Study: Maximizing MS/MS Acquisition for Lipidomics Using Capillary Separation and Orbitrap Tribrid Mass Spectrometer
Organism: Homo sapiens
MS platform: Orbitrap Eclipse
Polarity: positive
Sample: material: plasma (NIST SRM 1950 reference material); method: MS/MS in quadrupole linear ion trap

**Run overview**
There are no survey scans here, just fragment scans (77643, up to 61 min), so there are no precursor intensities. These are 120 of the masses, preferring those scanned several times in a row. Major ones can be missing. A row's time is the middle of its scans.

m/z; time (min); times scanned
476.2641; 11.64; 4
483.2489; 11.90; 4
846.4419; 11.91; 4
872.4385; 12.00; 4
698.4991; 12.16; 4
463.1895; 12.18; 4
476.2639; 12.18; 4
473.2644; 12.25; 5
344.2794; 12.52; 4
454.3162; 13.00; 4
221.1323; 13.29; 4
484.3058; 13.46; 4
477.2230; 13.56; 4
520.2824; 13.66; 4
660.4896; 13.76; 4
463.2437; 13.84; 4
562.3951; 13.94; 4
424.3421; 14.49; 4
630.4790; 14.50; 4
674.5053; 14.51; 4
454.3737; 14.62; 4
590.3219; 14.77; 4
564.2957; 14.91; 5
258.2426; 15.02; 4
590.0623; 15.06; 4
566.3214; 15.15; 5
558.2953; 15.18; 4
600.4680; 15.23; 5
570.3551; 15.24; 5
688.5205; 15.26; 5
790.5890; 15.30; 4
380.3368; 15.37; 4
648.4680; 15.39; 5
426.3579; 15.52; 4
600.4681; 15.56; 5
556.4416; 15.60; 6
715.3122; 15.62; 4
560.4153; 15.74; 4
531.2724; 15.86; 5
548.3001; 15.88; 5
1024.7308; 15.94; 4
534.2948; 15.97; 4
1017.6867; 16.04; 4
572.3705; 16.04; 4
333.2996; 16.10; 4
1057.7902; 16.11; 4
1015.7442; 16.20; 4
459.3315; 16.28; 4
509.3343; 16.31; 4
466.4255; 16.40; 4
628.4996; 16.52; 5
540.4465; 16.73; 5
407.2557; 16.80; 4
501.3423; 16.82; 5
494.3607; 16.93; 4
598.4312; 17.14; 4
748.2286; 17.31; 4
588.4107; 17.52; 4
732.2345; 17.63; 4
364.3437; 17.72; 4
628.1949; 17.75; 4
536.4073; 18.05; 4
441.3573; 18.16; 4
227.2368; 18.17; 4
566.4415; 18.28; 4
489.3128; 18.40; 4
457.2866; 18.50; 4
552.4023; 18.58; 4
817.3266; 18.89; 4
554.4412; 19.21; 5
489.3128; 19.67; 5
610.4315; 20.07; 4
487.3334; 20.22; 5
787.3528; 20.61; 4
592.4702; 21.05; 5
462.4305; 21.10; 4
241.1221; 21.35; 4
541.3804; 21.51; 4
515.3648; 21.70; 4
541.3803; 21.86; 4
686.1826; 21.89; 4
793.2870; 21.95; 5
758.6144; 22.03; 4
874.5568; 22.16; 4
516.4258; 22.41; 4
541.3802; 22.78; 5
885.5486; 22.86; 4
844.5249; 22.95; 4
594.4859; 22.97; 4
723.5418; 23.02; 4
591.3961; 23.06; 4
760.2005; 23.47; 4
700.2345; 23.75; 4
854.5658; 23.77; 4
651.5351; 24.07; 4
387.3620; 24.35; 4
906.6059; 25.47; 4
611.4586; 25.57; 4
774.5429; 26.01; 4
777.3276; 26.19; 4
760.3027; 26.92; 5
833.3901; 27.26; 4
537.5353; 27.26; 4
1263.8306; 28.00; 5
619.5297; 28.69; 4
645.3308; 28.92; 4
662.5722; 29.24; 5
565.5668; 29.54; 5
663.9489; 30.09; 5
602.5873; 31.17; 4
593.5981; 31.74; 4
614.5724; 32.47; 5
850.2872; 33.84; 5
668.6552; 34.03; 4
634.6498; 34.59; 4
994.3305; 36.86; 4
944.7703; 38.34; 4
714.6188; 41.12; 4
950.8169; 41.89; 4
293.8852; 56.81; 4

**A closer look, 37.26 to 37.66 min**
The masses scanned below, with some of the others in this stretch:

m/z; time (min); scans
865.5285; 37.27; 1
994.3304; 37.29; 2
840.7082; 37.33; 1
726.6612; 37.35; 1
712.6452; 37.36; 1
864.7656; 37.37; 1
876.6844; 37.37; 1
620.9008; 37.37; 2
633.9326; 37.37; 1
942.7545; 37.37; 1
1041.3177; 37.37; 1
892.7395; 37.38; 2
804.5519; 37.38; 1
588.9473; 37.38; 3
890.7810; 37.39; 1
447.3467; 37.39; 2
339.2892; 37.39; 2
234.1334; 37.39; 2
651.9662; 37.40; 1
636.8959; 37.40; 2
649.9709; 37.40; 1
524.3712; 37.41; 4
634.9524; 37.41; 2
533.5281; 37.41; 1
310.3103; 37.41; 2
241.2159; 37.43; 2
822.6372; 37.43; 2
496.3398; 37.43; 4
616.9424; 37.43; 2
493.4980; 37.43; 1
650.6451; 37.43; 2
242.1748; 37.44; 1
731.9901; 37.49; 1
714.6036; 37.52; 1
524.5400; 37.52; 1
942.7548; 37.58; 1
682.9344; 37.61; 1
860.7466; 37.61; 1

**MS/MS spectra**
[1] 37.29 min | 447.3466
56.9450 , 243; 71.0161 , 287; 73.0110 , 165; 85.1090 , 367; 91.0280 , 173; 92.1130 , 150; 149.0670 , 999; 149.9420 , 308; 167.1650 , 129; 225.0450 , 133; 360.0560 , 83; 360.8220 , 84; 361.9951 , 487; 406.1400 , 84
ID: Ion formula probably C28H47O4+. This scan alone may not settle the call. Much of the strong signal is not assigned to this ion.

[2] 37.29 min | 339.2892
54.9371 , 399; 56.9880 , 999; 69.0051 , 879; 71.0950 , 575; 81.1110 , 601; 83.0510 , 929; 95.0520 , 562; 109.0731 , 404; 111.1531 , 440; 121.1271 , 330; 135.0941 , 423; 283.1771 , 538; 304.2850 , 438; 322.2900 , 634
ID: Ion formula probably C21H39O3+. This scan alone may not settle the call. Much of the strong signal is not assigned to this ion.

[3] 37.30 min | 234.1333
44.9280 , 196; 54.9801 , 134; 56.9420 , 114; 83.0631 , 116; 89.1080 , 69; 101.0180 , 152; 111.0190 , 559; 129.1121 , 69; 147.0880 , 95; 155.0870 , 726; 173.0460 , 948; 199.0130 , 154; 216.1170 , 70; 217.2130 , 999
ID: Unknown.

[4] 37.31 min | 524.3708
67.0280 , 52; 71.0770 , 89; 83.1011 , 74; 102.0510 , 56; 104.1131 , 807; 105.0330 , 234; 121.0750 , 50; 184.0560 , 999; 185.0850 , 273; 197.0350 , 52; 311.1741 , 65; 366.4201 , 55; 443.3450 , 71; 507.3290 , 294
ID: Ion formula probably C26H55NO7P+. This scan alone may not settle the call.

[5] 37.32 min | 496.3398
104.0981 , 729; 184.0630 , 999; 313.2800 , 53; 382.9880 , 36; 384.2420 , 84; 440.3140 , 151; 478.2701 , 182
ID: Ion formula probably C24H51NO7P+. This scan alone may not settle the call.

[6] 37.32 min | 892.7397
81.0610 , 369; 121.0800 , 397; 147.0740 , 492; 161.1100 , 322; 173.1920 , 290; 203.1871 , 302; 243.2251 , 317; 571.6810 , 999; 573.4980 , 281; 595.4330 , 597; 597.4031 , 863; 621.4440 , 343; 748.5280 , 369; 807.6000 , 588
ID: Ion formula probably C57H98NO6+.

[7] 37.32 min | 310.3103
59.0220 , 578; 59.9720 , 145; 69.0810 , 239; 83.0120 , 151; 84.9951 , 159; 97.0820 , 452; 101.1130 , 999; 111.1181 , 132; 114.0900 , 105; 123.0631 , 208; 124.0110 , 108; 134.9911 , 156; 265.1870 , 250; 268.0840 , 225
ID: Ion formula probably C20H40NO+. Much of the strong signal is not assigned to this ion.

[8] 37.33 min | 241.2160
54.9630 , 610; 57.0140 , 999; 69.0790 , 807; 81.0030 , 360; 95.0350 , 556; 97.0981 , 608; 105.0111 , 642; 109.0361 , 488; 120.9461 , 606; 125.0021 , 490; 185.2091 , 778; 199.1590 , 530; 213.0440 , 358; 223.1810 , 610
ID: No annotation.

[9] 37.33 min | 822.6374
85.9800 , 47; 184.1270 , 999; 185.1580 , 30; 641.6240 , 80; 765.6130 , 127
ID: Ion formula probably C48H89NO7P+. This scan alone may not settle the call. Much of the strong signal is not assigned to this ion.

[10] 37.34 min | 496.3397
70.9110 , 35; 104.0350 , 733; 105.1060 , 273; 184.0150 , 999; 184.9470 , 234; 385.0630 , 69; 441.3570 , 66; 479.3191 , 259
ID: Ion formula probably C24H51NO7P+.

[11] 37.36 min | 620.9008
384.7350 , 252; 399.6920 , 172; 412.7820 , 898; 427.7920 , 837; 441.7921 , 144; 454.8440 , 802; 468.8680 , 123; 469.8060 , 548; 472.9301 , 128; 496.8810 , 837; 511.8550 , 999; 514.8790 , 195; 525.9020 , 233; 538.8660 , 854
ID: Reads as inorganic or metal-containing ion.

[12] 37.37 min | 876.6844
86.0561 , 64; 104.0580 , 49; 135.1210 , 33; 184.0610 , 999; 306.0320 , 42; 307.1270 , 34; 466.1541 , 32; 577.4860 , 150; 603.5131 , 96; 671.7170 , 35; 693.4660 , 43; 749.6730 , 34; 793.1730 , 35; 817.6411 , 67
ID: Ion formula probably C52H95NO7P+. This scan alone may not settle the call.

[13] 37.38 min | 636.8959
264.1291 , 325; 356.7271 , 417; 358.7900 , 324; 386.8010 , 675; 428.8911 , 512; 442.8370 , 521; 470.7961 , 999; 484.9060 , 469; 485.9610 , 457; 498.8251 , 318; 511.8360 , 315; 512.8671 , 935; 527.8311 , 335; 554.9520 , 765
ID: Reads as inorganic or metal-containing ion.

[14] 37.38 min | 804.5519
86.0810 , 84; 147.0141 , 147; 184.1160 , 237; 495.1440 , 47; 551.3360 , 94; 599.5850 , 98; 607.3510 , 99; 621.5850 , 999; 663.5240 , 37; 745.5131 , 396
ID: Composition C44H80NNaO8P+; not identified further. This scan alone may not settle the call.

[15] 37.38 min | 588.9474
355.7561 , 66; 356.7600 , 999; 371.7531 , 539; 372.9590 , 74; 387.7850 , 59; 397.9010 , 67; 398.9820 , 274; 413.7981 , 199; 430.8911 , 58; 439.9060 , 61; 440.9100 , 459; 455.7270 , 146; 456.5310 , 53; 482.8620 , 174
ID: Reads as inorganic or metal-containing ion.

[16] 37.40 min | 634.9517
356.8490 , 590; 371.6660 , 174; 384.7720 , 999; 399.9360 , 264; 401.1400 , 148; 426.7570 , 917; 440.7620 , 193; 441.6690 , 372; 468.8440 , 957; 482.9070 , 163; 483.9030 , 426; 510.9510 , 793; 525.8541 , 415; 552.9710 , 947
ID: Reads as inorganic or metal-containing ion.

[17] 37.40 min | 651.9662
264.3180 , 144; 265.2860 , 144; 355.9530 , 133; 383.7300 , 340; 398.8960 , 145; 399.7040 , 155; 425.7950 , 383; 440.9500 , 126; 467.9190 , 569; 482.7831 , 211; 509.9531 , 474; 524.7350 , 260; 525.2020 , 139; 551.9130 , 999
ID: Reads as inorganic or metal-containing ion.

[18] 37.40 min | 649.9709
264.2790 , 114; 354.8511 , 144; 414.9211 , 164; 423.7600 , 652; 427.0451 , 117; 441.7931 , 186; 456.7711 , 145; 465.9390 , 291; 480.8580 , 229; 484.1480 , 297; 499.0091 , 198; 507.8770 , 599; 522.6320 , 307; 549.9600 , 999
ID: Reads as inorganic or metal-containing ion.

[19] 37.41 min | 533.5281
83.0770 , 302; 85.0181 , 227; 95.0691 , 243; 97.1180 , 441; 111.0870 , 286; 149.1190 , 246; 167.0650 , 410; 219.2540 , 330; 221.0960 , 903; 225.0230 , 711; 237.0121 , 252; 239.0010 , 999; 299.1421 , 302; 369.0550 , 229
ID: Ion formula probably C36H69O2+. This scan alone may not settle the call. Much of the strong signal is not assigned to this ion.

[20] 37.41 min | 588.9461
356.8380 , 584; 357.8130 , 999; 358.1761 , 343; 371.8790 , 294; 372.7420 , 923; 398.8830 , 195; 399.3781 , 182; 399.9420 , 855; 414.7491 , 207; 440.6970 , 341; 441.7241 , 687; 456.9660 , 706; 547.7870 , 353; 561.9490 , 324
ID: Reads as inorganic or metal-containing ion.

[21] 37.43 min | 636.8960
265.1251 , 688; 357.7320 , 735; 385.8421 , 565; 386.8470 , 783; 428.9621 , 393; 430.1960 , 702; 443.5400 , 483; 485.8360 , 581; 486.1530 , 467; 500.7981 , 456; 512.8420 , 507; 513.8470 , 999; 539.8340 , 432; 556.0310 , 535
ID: Reads as inorganic or metal-containing ion.

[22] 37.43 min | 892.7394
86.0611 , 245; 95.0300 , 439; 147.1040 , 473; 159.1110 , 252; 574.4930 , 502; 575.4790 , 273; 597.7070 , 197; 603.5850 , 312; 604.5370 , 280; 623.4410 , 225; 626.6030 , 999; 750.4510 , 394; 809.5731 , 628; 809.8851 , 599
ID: Composition C57H98NO6+; not identified further.

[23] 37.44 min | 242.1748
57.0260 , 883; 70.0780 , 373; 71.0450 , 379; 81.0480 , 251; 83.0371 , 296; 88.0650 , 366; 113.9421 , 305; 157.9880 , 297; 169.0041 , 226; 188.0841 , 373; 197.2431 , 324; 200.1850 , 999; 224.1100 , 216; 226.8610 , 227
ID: Ion formula probably C13H24NO3+.

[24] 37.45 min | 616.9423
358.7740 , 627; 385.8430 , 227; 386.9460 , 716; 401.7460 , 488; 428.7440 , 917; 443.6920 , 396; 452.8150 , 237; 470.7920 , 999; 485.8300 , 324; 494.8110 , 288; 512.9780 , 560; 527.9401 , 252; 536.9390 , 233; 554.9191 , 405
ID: Reads as inorganic or metal-containing ion.

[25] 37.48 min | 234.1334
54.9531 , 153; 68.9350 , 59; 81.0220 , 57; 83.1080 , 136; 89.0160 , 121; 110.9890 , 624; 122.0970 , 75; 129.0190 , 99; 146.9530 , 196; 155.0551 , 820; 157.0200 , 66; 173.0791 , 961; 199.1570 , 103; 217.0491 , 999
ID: Ion formula probably C10H20NO5+. Much of the strong signal is not assigned to this ion.

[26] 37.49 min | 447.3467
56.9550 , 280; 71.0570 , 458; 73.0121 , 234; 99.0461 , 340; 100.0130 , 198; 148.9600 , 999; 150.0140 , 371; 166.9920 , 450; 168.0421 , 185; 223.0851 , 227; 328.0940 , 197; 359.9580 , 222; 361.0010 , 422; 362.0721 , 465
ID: Ion formula probably C28H47O4+. Much of the strong signal is not assigned to this ion.

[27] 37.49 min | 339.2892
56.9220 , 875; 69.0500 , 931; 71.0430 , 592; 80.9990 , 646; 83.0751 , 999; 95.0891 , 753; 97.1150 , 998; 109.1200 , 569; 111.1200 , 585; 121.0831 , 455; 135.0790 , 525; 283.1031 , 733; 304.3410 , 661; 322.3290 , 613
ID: Ion formula probably C21H39O3+. This scan alone may not settle the call. Much of the strong signal is not assigned to this ion.

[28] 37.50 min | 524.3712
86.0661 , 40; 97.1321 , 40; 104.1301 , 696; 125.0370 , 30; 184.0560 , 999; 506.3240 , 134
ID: Composition C26H55NO7P+; not identified further. This scan alone may not settle the call.

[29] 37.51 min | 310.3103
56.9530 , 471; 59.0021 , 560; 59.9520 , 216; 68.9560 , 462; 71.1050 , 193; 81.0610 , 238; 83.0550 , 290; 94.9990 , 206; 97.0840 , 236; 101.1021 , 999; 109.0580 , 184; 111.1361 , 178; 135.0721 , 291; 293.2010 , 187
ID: Ion formula probably C20H40NO+. This scan alone may not settle the call. Much of the strong signal is not assigned to this ion.

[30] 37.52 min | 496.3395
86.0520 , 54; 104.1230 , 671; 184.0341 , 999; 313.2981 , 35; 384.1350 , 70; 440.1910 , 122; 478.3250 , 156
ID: Ion formula probably C24H51NO7P+. This scan alone may not settle the call. Much of the strong signal is not assigned to this ion.

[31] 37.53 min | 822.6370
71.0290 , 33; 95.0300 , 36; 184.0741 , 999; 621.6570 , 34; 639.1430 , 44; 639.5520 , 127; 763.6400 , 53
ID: ether phosphatidylcholine; PC O-40:5; C48H88NO7P; [M+H]+. Sum composition; the individual chains are not resolved.

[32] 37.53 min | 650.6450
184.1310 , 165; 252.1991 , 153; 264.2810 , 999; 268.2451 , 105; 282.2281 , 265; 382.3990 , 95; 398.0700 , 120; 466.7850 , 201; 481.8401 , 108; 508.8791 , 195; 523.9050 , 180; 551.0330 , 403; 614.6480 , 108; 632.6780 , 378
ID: A weak lead: Cer 42:0;O3, C42H85NO4, [M+H-H2O]+. Much of the strong signal is not assigned to this ion.

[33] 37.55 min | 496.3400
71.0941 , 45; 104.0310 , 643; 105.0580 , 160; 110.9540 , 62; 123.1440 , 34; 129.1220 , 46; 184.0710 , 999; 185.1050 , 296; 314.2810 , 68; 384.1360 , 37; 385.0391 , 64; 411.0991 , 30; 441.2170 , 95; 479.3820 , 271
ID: Ion formula probably C24H51NO7P+.

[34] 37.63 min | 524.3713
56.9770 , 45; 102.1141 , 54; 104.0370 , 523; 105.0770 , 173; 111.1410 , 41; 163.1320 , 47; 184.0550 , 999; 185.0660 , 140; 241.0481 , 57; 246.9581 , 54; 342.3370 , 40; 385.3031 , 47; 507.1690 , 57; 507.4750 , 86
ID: Composition C26H55NO7P+; not identified further. This scan alone may not settle the call. Much of the strong signal is not assigned to this ion.

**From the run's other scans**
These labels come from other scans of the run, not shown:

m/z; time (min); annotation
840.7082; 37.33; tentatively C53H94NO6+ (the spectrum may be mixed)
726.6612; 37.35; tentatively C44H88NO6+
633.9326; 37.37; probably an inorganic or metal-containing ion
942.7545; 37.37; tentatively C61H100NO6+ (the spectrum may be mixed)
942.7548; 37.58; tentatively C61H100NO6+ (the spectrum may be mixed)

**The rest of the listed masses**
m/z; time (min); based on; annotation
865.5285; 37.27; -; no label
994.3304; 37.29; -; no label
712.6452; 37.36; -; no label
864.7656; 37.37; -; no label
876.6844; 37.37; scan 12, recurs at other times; tentatively C52H95NO7P+ (perhaps background, or a peak's tail)
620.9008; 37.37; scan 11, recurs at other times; probably an inorganic or metal-containing ion (perhaps background, or a peak's tail)
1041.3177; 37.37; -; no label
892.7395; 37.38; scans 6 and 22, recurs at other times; tentatively C57H98NO6+ (perhaps background, or a peak's tail)
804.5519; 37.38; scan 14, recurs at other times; probably C44H80NNaO8P+ (perhaps background, or a peak's tail)
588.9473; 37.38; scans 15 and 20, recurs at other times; probably an inorganic or metal-containing ion (perhaps background, or a peak's tail)
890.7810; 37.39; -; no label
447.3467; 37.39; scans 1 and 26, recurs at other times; tentatively C28H47O4+ (the spectrum may be mixed) (perhaps background, or a peak's tail)
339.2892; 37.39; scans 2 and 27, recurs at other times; tentatively C21H39O3+ (the spectrum may be mixed) (perhaps background, or a peak's tail)
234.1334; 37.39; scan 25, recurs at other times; tentatively C10H20NO5+ (the spectrum may be mixed) (perhaps background, or a peak's tail)
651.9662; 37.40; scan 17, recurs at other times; probably an inorganic or metal-containing ion (perhaps background, or a peak's tail)
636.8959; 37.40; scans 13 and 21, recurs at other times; probably an inorganic or metal-containing ion (perhaps background, or a peak's tail)
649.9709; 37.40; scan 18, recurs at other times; probably an inorganic or metal-containing ion (perhaps background, or a peak's tail)
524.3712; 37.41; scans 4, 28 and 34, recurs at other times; tentatively C26H55NO7P+ (perhaps background, or a peak's tail)
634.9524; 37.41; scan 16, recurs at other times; probably an inorganic or metal-containing ion (perhaps background, or a peak's tail)
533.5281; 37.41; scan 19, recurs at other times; tentatively C36H69O2+ (the spectrum may be mixed) (perhaps background, or a peak's tail)
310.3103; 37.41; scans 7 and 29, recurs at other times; tentatively C20H40NO+ (the spectrum may be mixed) (perhaps background, or a peak's tail)
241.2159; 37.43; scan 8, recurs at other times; no label (perhaps background, or a peak's tail)
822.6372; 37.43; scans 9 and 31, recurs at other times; PC O-40:5, C48H88NO7P [M+H]+ (perhaps background, or a peak's tail)
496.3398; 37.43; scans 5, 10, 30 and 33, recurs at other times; tentatively C24H51NO7P+ (perhaps background, or a peak's tail)
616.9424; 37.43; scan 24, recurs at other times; probably an inorganic or metal-containing ion (perhaps background, or a peak's tail)
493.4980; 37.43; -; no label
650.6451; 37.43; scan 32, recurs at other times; tentatively Cer 42:0;O3, C42H85NO4 [M+H-H2O]+ (the spectrum may be mixed) (perhaps background, or a peak's tail)
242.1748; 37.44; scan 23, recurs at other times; tentatively C13H24NO3+ (perhaps background, or a peak's tail)
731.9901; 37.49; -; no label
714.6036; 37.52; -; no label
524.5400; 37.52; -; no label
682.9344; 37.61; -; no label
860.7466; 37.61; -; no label